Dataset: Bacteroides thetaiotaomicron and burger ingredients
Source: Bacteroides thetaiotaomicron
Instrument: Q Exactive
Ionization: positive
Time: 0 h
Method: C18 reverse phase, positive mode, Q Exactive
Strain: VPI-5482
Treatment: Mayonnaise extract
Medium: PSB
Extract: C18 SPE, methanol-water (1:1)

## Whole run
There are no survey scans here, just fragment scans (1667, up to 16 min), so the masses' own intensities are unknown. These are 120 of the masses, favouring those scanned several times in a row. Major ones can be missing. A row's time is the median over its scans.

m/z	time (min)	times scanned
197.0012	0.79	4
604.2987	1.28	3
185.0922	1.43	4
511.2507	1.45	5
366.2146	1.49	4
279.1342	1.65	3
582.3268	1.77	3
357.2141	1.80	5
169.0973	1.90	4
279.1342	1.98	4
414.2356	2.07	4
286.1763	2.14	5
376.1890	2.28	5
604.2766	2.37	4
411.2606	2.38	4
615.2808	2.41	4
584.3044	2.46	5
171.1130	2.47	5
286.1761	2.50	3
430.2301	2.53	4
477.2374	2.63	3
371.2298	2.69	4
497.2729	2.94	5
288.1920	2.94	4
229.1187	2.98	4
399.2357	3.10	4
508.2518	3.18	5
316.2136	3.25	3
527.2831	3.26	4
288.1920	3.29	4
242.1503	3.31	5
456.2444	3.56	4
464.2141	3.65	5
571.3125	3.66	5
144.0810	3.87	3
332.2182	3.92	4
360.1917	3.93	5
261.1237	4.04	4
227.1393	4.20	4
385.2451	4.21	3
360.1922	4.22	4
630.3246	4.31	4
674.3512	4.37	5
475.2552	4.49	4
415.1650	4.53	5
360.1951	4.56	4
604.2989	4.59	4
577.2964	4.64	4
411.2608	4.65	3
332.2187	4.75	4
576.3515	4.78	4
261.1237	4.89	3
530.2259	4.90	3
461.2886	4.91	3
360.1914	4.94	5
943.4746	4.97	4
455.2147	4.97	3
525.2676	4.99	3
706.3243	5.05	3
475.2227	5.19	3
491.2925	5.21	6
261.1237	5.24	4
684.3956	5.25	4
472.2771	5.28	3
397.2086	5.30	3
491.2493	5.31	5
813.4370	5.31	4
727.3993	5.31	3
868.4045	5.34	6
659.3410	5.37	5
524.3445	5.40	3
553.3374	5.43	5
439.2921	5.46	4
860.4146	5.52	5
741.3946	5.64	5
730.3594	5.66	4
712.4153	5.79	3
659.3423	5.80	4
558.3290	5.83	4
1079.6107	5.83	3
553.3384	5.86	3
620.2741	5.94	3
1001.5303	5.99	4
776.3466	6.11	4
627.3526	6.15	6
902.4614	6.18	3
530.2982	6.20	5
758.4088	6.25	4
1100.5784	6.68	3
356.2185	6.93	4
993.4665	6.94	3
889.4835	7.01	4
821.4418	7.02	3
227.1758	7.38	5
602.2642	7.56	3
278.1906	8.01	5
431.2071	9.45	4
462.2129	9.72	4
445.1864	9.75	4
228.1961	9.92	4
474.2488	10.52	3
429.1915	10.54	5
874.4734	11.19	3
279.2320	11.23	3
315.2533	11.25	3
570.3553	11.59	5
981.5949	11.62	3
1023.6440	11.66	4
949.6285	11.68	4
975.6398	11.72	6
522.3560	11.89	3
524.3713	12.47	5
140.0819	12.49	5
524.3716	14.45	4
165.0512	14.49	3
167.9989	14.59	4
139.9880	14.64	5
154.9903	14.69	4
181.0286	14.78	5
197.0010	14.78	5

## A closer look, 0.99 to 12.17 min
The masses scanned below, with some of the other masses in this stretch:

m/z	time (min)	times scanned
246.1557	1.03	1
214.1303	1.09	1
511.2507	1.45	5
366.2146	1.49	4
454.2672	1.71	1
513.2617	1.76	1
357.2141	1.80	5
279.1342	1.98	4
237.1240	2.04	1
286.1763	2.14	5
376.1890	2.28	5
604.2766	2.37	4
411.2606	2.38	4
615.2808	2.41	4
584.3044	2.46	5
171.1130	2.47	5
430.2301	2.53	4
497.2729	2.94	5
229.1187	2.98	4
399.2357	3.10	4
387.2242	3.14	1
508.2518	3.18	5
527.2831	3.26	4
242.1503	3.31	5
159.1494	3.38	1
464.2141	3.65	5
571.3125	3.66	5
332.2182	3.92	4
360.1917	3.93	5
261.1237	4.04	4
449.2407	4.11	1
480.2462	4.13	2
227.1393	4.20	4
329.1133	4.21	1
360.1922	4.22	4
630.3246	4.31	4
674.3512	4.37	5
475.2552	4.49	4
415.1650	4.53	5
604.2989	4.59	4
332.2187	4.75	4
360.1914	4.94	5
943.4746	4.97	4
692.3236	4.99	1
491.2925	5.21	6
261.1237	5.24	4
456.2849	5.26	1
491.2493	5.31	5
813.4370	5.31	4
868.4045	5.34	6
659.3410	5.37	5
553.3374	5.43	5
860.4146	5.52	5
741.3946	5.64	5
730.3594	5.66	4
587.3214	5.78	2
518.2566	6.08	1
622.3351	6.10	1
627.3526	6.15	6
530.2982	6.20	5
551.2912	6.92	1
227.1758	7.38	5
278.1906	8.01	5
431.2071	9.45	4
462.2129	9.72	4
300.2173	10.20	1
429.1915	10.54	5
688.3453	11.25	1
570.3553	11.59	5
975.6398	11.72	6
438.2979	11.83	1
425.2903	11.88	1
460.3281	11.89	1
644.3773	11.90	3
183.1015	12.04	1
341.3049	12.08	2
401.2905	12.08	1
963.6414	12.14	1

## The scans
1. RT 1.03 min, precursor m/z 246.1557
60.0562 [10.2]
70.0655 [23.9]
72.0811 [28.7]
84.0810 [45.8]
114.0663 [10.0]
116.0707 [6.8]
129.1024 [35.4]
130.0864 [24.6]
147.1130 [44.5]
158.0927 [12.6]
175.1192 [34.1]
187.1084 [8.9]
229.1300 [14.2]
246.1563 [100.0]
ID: C9H20N5O3+; most likely C9H19N5O3 as [M+H]+. No structure assigned. Likely class: Carboxylic acids and derivatives.
Structure candidates for C9H19N5O3 [M+H]+, most likely first: alanylarginine, CC(N)C(=O)NC(CCCN=C(N)N)C(=O)O: 0.22 | Arginylalanine, CC(NC(=O)C(N)CCCNC(=N)N)C(=O)O: 0.13 | other: 0.65
Peak formulas, by exact mass: 246.1563 = C9H20N5O3+ (precursor) | 229.1300 = C9H17N4O3+ loss of NH3 | 187.1084 = C8H15N2O3+ loss of CH5N3 | 175.1192 = C6H15N4O2+ loss of C3H5NO | 158.0927 = C6H12N3O2+ loss of C3H8N2O | 147.1130 = C6H15N2O2+ loss of C3H5N3O | 130.0864 = C6H12NO2+ loss of C3H8N4O | 129.1024 = C6H13N2O+ loss of C3H7N3O2 | 116.0707 = C5H10NO2+ loss of C4H10N4O | 114.0663 = C4H8N3O+ loss of C5H12N2O2 | 84.0810 = C5H10N+ loss of C4H10N4O3 | 72.0811 = C4H10N+ loss of C5H10N4O3 | 70.0655 = C4H8N+ loss of C5H12N4O3

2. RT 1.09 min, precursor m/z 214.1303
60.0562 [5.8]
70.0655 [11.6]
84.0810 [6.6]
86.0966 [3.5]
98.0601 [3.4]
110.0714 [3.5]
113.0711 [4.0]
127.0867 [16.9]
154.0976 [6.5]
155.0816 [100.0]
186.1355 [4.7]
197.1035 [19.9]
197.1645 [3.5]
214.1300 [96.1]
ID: C8H16N5O2+; most likely C8H15N5O2 as [M+H]+. No structure assigned. Likely class: Carboxylic acids and derivatives.
Structure candidates for C8H15N5O2 [M+H]+, most likely first: 2-[3-[(2S)-3,6-dioxopiperazin-2-yl]propyl]guanidine, NC(N)=NCCCC1NC(=O)CNC1=O: 0.40 | CNC(=O)C(CCCN=C(N)N)N=C=O: 0.07 | other: 0.53
Peak formulas, by exact mass: 214.1300 = C8H16N5O2+ (precursor) | 197.1035 = C8H13N4O2+ loss of NH3 | 186.1355 = C7H16N5O+ loss of CO | 155.0816 = C7H11N2O2+ loss of CH5N3 | 154.0976 = C7H12N3O+ loss of CH4N2O | 127.0867 = C6H11N2O+ loss of C2H5N3O | 113.0711 = C5H9N2O+ loss of C3H7N3O | 84.0810 = C5H10N+ loss of C3H6N4O2 | 70.0655 = C4H8N+ loss of C4H8N4O2

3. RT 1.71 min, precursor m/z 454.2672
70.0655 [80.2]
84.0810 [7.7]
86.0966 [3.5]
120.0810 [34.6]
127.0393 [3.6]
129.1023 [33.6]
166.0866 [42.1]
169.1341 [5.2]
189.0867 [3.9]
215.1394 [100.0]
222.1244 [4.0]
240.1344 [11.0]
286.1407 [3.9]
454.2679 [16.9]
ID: C21H36N5O6+; most likely C21H35N5O6 as [M+H]+. No structure assigned.
Structure candidates for C21H35N5O6 [M+H]+, most likely first: CC(C)C(NC(=O)C1CCCN1C(=O)C(CCCCN)NC(=O)C1CCC(=O)N1)C(=O)O (in silico): 0.21 | other: 0.79
Peak formulas, by exact mass: 454.2679 = C21H36N5O6+ (precursor) | 240.1344 = C11H18N3O3+ | 215.1394 = C10H19N2O3+ | 169.1341 = C9H17N2O+ | 166.0866 = C9H12NO2+ | 129.1023 = C6H13N2O+ | 120.0810 = C8H10N+ | 84.0810 = C5H10N+ | 70.0655 = C4H8N+

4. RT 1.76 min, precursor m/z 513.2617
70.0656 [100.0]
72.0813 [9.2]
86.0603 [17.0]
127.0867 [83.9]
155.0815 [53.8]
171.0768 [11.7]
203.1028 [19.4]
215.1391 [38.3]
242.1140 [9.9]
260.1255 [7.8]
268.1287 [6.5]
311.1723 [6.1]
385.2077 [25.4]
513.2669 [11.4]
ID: Fragments with one fitting formula: 171.0768 C7H11N2O3+, 155.0815 C7H11N2O2+, 127.0867 C6H11N2O+, 86.0603 C4H8NO+, 72.0813 C4H10N+, 70.0656 C4H8N+. Formula: undetermined. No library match.

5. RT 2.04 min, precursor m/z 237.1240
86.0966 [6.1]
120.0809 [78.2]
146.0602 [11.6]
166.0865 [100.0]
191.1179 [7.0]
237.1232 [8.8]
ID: C12H17N2O3+; most likely C12H16N2O3 as [M+H]+. No structure assigned. Likely class: Carboxylic acids and derivatives.
Structure candidates for C12H16N2O3 [M+H]+, most likely first: Ala-phe, CC(N)C(=O)NC(Cc1ccccc1)C(=O)O: 0.30 | other: 0.70
Peak formulas, by exact mass: 237.1232 = C12H17N2O3+ (precursor) | 191.1179 = C11H15N2O+ loss of CH2O2 | 166.0865 = C9H12NO2+ loss of C3H5NO | 146.0602 = C9H8NO+ loss of C3H9NO2 | 120.0809 = C8H10N+ loss of C4H7NO3 | 86.0966 = C5H12N+ loss of C7H5NO3

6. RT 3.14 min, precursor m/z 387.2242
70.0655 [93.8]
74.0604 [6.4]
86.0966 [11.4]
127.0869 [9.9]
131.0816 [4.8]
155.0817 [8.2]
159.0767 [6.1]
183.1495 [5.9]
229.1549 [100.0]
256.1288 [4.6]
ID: C17H31N4O6+; most likely C17H30N4O6 as [M+H]+. No structure assigned. Likely class: Polypeptides.
Structure candidates for C17H30N4O6 [M+H]+, most likely first: CCC(C)C(NC(=O)C1CCCN1C(=O)CNC(=O)C(N)C(C)O)C(=O)O (in silico): 0.08 | CC(C)CC(NC(=O)C1CCCN1C(=O)CNC(=O)C(N)C(C)O)C(=O)O (in silico): 0.05 | other: 0.87
Peak formulas, by exact mass: 256.1288 = C11H18N3O4+ loss of C6H13NO2 | 229.1549 = C11H21N2O3+ loss of C6H10N2O3 | 183.1495 = C10H19N2O+ | 159.0767 = C6H11N2O3+ | 155.0817 = C7H11N2O2+ | 131.0816 = C5H11N2O2+ | 127.0869 = C6H11N2O+ | 86.0966 = C5H12N+ | 74.0604 = C3H8NO+ | 70.0655 = C4H8N+

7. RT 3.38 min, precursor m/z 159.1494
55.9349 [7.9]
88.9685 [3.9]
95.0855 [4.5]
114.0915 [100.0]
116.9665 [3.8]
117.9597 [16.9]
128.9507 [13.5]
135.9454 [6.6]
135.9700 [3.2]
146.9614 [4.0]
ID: C8H19N2O+; most likely C8H18N2O as [M+H]+. No structure assigned.
Peak formulas, by exact mass: 114.0915 = C6H12NO+ loss of C2H7N | 95.0855 = C7H11+

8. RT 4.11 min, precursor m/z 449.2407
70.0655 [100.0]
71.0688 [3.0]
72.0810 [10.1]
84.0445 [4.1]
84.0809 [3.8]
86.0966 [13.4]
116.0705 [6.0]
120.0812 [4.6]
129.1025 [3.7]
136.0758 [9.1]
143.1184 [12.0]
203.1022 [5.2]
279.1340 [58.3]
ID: C22H33N4O6+; most likely C22H32N4O6 as [M+H]+. No structure assigned. Likely class: Polypeptides.
Structure candidates for C22H32N4O6 [M+H]+, most likely first: CCC(C)C(NC(=O)CN)C(=O)N1CCCC1C(=O)NC(Cc1ccc(O)cc1)C(=O)O (in silico): 0.09 | CC(C)CC(NC(=O)CN)C(=O)N1CCCC1C(=O)NC(Cc1ccc(O)cc1)C(=O)O (in silico): 0.03 | other: 0.88
Peak formulas, by exact mass: 279.1340 = C14H19N2O4+ loss of C8H14N2O2 | 203.1022 = C8H15N2O4+ | 143.1184 = C7H15N2O+ | 136.0758 = C8H10NO+ | 120.0812 = C8H10N+ | 116.0705 = C5H10NO2+ | 86.0966 = C5H12N+ | 84.0445 = C4H6NO+ | 72.0810 = C4H10N+ | 70.0655 = C4H8N+

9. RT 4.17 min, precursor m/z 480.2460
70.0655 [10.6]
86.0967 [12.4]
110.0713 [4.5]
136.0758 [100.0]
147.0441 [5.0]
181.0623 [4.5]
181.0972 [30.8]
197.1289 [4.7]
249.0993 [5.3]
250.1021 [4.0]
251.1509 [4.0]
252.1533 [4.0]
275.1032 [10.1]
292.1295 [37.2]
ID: C22H34N5O7+; most likely C22H33N5O7 as [M+H]+. No structure assigned. Likely class: Polypeptides.
Peak formulas, by exact mass: 292.1295 = C14H18N3O4+ loss of C8H16N2O3 | 275.1032 = C14H15N2O4+ | 251.1509 = C12H19N4O2+ | 249.0993 = C11H13N4O3+ | 197.1289 = C10H17N2O2+ | 181.0972 = C9H13N2O2+ | 147.0441 = C9H7O2+ | 136.0758 = C8H10NO+ | 110.0713 = C5H8N3+ | 86.0967 = C5H12N+ | 70.0655 = C4H8N+

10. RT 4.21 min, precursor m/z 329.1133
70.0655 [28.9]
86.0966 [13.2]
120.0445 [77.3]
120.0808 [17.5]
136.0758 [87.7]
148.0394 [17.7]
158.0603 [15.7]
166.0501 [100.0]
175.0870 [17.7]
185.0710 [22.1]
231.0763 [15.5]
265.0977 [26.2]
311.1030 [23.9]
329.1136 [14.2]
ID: Tentative composition C17H17N2O5+.
Peak formulas, by exact mass: 329.1136 = C17H17N2O5+ (precursor) | 311.1030 = C17H15N2O4+ loss of H2O | 265.0977 = C16H13N2O2+ loss of CH2O2 + H2O | 231.0763 = C12H11N2O3+ loss of C5H6O2 | 185.0710 = C11H9N2O+ loss of C6H8O4 | 175.0870 = C10H11N2O+ loss of C7H6O4 | 166.0501 = C8H8NO3+ loss of C9H9NO2 | 158.0603 = C10H8NO+ loss of C7H9NO4 | 148.0394 = C8H6NO2+ loss of C9H11NO3 | 136.0758 = C8H10NO+ loss of C9H7NO4 | 120.0808 = C8H10N+ | 120.0445 = C7H6NO+ | 70.0655 = C4H8N+

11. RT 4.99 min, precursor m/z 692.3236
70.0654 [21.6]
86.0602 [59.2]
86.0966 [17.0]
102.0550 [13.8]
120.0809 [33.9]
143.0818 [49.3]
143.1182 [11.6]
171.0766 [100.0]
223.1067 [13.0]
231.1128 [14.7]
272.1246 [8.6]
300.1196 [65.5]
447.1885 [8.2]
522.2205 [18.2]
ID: C31H46N7O11+; most likely C31H45N7O11 as [M+H]+. No structure assigned.
Peak formulas, by exact mass: 522.2205 = C23H32N5O9+ loss of C8H14N2O2 | 447.1885 = C21H27N4O7+ | 231.1128 = C13H15N2O2+ | 223.1067 = C9H13N5O2+• | 171.0766 = C7H11N2O3+ | 143.1182 = C7H15N2O+ | 143.0818 = C6H11N2O2+ | 120.0809 = C8H10N+ | 102.0550 = C4H8NO2+ | 86.0966 = C5H12N+ | 86.0602 = C4H8NO+ | 70.0654 = C4H8N+

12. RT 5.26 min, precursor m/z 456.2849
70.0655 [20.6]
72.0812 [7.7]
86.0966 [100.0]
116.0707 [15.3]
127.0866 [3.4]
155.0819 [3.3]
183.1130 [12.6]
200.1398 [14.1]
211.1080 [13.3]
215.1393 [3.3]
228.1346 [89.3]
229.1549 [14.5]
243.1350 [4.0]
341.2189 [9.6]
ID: Fragments with one fitting formula: 116.0707 C5H10NO2+, 86.0966 C5H12N+, 72.0812 C4H10N+, 70.0655 C4H8N+. Formula: undetermined. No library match.

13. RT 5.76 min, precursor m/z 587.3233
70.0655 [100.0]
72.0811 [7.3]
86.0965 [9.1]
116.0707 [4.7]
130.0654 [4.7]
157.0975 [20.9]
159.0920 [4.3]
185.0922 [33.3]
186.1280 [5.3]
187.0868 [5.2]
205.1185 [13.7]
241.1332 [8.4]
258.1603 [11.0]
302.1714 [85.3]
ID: Fragments with one fitting formula: 157.0975 C7H13N2O2+, 86.0965 C5H12N+, 72.0811 C4H10N+, 70.0655 C4H8N+. Ranked ion formulas (unconfirmed): C34H43N4O5+ 0.15. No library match.

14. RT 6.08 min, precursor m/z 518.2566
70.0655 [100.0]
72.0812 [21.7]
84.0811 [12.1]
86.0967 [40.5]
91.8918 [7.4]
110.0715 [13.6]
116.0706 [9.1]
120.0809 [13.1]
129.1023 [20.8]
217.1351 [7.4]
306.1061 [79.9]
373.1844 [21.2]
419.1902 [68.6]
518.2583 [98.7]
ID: Fragments with one fitting formula: 129.1023 C6H13N2O+, 120.0809 C8H10N+, 116.0706 C5H10NO2+, 110.0715 C5H8N3+, 86.0967 C5H12N+, 84.0811 C5H10N+, 72.0812 C4H10N+, 70.0655 C4H8N+. Formula: undetermined. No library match.

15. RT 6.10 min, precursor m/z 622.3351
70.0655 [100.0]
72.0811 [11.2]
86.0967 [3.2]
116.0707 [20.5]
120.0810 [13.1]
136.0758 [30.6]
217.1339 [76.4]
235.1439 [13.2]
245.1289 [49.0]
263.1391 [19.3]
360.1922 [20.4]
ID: Fragments with one fitting formula: 136.0758 C8H10NO+, 120.0810 C8H10N+, 116.0707 C5H10NO2+, 72.0811 C4H10N+, 70.0655 C4H8N+. Formula: undetermined. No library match.

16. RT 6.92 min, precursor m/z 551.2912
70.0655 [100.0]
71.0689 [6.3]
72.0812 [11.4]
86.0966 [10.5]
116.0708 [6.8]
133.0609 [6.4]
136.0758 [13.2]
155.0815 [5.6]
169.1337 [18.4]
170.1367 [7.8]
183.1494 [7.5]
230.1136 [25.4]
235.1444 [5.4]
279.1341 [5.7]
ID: Fragments with one fitting formula: 169.1337 C9H17N2O+, 155.0815 C7H11N2O2+, 136.0758 C8H10NO+, 116.0708 C5H10NO2+, 86.0966 C5H12N+, 72.0812 C4H10N+, 70.0655 C4H8N+. Formula: undetermined. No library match.

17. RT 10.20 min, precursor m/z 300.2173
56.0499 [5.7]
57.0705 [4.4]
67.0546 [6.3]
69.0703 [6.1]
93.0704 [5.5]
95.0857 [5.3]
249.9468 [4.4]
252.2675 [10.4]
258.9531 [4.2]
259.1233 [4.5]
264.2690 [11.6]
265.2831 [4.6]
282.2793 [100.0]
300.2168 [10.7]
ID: Tentative composition C16H30NO4+. The call may need more than this one scan. Much of the strong signal is not assigned to this ion.

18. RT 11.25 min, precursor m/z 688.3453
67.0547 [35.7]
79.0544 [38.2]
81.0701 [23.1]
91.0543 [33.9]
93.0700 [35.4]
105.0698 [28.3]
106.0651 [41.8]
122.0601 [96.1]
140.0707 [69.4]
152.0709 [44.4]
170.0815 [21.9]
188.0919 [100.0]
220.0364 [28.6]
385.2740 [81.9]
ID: [M+H]+ of C33H54NO12P; a weak lead is CCC=CCC=CCC=CCC=CCC=CCC=CCCC(=O)OC(CO)COP(=O)(O)OCCNCC1(O)OCC(O)C(O)C1O or something close to it.
Peak formulas, by exact mass: 385.2740 = C25H37O3+ | 220.0364 = C7H11NO5P+ | 188.0919 = C8H14NO4+ | 170.0815 = C8H12NO3+ | 152.0709 = C8H10NO2+ | 140.0707 = C7H10NO2+ | 122.0601 = C7H8NO+ | 106.0651 = C7H8N+ | 105.0698 = C8H9+ | 93.0700 = C7H9+ | 91.0543 = C7H7+ | 81.0701 = C6H9+ | 79.0544 = C6H7+ | 67.0547 = C5H7+

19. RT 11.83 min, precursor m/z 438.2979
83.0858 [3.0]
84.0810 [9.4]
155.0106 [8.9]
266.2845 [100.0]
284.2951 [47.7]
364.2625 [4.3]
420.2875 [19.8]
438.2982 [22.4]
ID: LPE O-16:1, C21H44NO6P, [M+H]+ (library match). The chain is known only by its carbons and double bonds. Class: ether lysophosphatidylethanolamine.
Peak formulas, by exact mass: 438.2982 = C21H45NO6P+ (precursor) | 420.2875 = C21H43NO5P+ loss of H2O | 364.2625 = C18H39NO4P+ loss of C3H6O2 | 284.2951 = C18H38NO+ loss of C3H7O5P | 266.2845 = C18H36N+ loss of C3H9O6P | 155.0106 = C3H8O5P+ | 84.0810 = C5H10N+ | 83.0858 = C6H11+

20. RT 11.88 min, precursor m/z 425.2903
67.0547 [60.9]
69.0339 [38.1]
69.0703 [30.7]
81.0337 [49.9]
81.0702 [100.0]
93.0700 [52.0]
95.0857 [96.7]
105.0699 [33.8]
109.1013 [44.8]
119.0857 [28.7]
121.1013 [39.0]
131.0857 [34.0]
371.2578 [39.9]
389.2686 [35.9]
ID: Level 3: related to the [M+H]+ ion of Muronic acid, C=C1C(=O)OC(CCCCCCCCCCCCCC(C)=O)C1C(=O)O, with +C3H6O (+58.0419 Da). So [M+H]+ of C24H40O6. The scaffold is a hypothesis.
Peak formulas, by exact mass: 389.2686 = C24H37O4+ loss of 2 H2O | 371.2578 = C24H35O3+ loss of 3 H2O | 131.0857 = C10H11+ | 121.1013 = C9H13+ | 119.0857 = C9H11+ | 109.1013 = C8H13+ | 105.0699 = C8H9+ | 95.0857 = C7H11+ | 93.0700 = C7H9+ | 81.0702 = C6H9+ | 69.0703 = C5H9+ | 67.0547 = C5H7+

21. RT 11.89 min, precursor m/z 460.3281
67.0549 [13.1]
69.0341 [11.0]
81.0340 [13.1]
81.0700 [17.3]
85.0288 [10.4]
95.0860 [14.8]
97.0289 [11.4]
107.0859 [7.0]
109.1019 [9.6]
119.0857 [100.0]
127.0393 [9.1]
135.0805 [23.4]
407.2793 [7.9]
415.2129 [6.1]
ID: C24H46NO7+; most likely C24H42O7 as [M+NH4]+. No structure assigned.
Peak formulas, by exact mass: 407.2793 = C24H39O5+ loss of 2 H2O + NH3 | 135.0805 = C9H11O+ | 127.0393 = C6H7O3+ | 119.0857 = C9H11+ | 109.1019 = C8H13+ | 107.0859 = C8H11+ | 97.0289 = C5H5O2+ | 95.0860 = C7H11+ | 85.0288 = C4H5O2+ | 81.0700 = C6H9+ | 81.0340 = C5H5O+ | 69.0341 = C4H5O+ | 67.0549 = C5H7+

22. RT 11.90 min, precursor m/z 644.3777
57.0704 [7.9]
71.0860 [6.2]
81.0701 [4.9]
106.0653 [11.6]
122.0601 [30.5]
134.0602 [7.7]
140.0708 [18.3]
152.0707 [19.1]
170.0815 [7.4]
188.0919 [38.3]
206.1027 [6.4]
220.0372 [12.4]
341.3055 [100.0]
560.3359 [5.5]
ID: C29H59NO12P+; most likely C29H58NO12P as [M+H]+. No structure assigned. Likely class: Glycerophospholipids.
Structure candidates for C29H58NO12P [M+H]+, most likely first: CCCCCCCCCCCCCCCCCC(=O)OCC(O)COP(=O)(O)OCCNCC1(O)OCC(O)C(O)C1O: 0.19 | CCCCCCCCCCCCCCCCCC(=O)OC(CO)COP(=O)(O)OCCNCC1(O)OCC(O)C(O)C1O: 0.15 | other: 0.66
Peak formulas, by exact mass: 560.3359 = C28H51NO8P+ | 341.3055 = C21H41O3+ | 220.0372 = C7H11NO5P+ | 206.1027 = C8H16NO5+ | 188.0919 = C8H14NO4+ | 170.0815 = C8H12NO3+ | 152.0707 = C8H10NO2+ | 140.0708 = C7H10NO2+ | 134.0602 = C8H8NO+ | 122.0601 = C7H8NO+ | 106.0653 = C7H8N+ | 81.0701 = C6H9+ | 71.0860 = C5H11+ | 57.0704 = C4H9+

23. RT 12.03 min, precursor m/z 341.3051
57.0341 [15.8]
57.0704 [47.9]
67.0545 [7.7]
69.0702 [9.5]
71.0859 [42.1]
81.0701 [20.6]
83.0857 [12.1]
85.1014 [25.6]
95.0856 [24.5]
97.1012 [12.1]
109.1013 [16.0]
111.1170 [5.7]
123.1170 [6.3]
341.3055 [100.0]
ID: Composition C21H41O3+; not identified further. Likely class: Glycerolipids.
Peak formulas, by exact mass: 341.3055 = C21H41O3+ (precursor) | 123.1170 = C9H15+ | 111.1170 = C8H15+ | 109.1013 = C8H13+ | 97.1012 = C7H13+ | 95.0856 = C7H11+ | 85.1014 = C6H13+ | 83.0857 = C6H11+ | 81.0701 = C6H9+ | 71.0859 = C5H11+ | 69.0702 = C5H9+ | 67.0545 = C5H7+ | 57.0704 = C4H9+ | 57.0341 = C3H5O+

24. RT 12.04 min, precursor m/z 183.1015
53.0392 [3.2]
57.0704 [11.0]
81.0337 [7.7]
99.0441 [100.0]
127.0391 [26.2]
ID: Composition C10H15O3+; not identified further.
Peak formulas, by exact mass: 127.0391 = C6H7O3+ loss of C4H8 | 99.0441 = C5H7O2+ loss of C5H8O | 81.0337 = C5H5O+ loss of C5H10O2 | 57.0704 = C4H9+ loss of C6H6O3

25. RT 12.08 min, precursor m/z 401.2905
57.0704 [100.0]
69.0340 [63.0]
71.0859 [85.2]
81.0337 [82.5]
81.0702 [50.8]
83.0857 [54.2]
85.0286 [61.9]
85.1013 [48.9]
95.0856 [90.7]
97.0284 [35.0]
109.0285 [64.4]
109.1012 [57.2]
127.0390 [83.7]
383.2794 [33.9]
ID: Level 3: related to the [M+H]+ ion of a known compound, CCCCCCCCCCCCCCCC(=O)OCC(O)c1oc(O)c(O)c1O, with +H2 -O (-13.9793 Da). Ion C22H41O6+, neutral C22H40O6. Reads as a carbonyl reduced to CH2. Treat the relationship as a lead only.
Peak formulas, by exact mass: 127.0390 = C6H7O3+ | 109.1012 = C8H13+ | 97.0284 = C5H5O2+ | 95.0856 = C7H11+ | 85.1013 = C6H13+ | 85.0286 = C4H5O2+ | 83.0857 = C6H11+ | 81.0702 = C6H9+ | 81.0337 = C5H5O+ | 71.0859 = C5H11+ | 69.0340 = C4H5O+ | 57.0704 = C4H9+

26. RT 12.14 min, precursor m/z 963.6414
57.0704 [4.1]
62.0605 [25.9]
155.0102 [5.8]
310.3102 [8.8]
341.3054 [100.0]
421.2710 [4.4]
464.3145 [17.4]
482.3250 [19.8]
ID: Composition C46H97N2O14P2+; not identified further. Likely class: Glycerophospholipids.
Peak formulas, by exact mass: 482.3250 = C23H49NO7P+ | 341.3054 = C21H41O3+ | 310.3102 = C20H40NO+ | 155.0102 = C3H8O5P+ | 62.0605 = C2H8NO+ | 57.0704 = C4H9+

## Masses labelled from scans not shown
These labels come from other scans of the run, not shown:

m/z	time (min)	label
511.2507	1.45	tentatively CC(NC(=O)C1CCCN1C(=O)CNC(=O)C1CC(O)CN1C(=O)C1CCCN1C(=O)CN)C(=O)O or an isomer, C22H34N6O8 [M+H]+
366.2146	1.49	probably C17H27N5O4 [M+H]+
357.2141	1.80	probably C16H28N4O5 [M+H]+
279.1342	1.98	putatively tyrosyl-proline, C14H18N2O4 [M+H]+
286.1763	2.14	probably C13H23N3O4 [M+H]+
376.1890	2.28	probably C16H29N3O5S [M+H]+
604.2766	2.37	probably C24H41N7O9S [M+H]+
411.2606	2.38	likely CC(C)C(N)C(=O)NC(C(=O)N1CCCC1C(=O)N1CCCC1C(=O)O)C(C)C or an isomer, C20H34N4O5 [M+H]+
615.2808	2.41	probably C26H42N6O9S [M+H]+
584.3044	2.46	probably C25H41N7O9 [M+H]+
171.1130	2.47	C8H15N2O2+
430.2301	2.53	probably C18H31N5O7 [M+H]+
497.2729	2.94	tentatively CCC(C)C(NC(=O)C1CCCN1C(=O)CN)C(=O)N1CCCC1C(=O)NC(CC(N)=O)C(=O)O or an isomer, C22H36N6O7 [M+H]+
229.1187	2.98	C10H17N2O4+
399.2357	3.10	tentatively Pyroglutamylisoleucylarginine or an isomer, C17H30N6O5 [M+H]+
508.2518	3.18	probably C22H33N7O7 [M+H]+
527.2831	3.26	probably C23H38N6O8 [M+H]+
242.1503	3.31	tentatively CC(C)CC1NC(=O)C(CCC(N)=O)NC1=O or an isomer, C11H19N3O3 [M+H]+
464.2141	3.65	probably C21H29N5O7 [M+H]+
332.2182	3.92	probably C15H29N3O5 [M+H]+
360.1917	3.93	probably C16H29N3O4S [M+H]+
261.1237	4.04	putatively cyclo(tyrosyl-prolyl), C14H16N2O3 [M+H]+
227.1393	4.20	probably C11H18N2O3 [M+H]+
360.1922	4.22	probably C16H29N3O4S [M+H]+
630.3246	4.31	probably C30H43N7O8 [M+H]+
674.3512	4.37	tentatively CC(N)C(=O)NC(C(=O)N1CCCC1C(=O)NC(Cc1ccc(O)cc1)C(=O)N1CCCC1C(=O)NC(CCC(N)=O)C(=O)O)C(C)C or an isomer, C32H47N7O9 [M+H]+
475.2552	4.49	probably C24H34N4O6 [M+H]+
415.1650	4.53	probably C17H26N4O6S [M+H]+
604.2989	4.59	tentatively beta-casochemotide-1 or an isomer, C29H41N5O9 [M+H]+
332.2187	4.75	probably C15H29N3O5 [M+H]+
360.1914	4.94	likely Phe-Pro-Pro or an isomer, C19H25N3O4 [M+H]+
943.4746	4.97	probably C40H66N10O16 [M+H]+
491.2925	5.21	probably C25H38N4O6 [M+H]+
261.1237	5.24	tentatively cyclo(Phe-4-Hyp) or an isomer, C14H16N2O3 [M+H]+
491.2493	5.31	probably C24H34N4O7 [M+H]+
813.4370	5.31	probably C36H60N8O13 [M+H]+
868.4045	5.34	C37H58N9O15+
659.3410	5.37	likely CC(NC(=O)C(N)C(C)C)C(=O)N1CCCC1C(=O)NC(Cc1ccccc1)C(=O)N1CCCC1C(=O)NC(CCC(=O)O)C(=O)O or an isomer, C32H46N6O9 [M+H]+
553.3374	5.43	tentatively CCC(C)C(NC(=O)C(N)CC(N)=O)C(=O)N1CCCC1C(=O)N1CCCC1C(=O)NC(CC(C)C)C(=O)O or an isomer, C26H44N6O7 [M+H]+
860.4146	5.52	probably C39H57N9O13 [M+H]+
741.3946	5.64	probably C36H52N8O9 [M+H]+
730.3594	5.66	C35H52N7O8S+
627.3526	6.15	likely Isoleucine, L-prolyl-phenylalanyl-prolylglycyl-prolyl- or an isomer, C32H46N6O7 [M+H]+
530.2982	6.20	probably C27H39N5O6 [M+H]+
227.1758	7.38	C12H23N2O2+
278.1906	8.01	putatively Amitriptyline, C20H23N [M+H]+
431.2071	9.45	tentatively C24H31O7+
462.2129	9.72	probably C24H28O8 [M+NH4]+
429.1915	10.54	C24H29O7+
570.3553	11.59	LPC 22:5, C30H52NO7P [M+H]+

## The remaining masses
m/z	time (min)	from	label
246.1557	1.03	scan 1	probably C9H19N5O3 [M+H]+
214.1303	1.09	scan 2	probably C8H15N5O2 [M+H]+
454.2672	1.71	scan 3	probably C21H35N5O6 [M+H]+
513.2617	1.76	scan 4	unassigned
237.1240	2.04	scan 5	probably C12H16N2O3 [M+H]+
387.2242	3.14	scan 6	probably C17H30N4O6 [M+H]+
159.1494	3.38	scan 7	probably C8H18N2O [M+H]+
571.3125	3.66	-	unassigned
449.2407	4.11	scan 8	probably C22H32N4O6 [M+H]+
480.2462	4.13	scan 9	probably C22H33N5O7 [M+H]+
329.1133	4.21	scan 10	tentatively C17H17N2O5+
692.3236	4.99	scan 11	probably C31H45N7O11 [M+H]+
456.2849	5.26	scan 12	unassigned
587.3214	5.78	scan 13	unassigned
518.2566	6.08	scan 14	unassigned
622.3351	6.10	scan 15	unassigned
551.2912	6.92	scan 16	unassigned
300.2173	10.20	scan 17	tentatively C16H30NO4+ (the spectrum may be mixed)
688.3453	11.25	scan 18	tentatively CCC=CCC=CCC=CCC=CCC=CCC=CCCC(=O)OC(CO)COP(=O)(O)OCCNCC1(O)OCC(O)C(O)C1O or an isomer, C33H54NO12P [M+H]+
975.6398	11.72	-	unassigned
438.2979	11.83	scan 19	putatively LPE O-16:1, C21H44NO6P [M+H]+
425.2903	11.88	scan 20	probably C24H40O6 [M+H]+
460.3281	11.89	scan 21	probably C24H42O7 [M+NH4]+
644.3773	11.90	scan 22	probably C29H58NO12P [M+H]+
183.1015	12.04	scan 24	C10H15O3+
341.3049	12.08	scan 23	C21H41O3+
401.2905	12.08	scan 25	probably C22H40O6 [M+H]+
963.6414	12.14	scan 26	C46H97N2O14P2+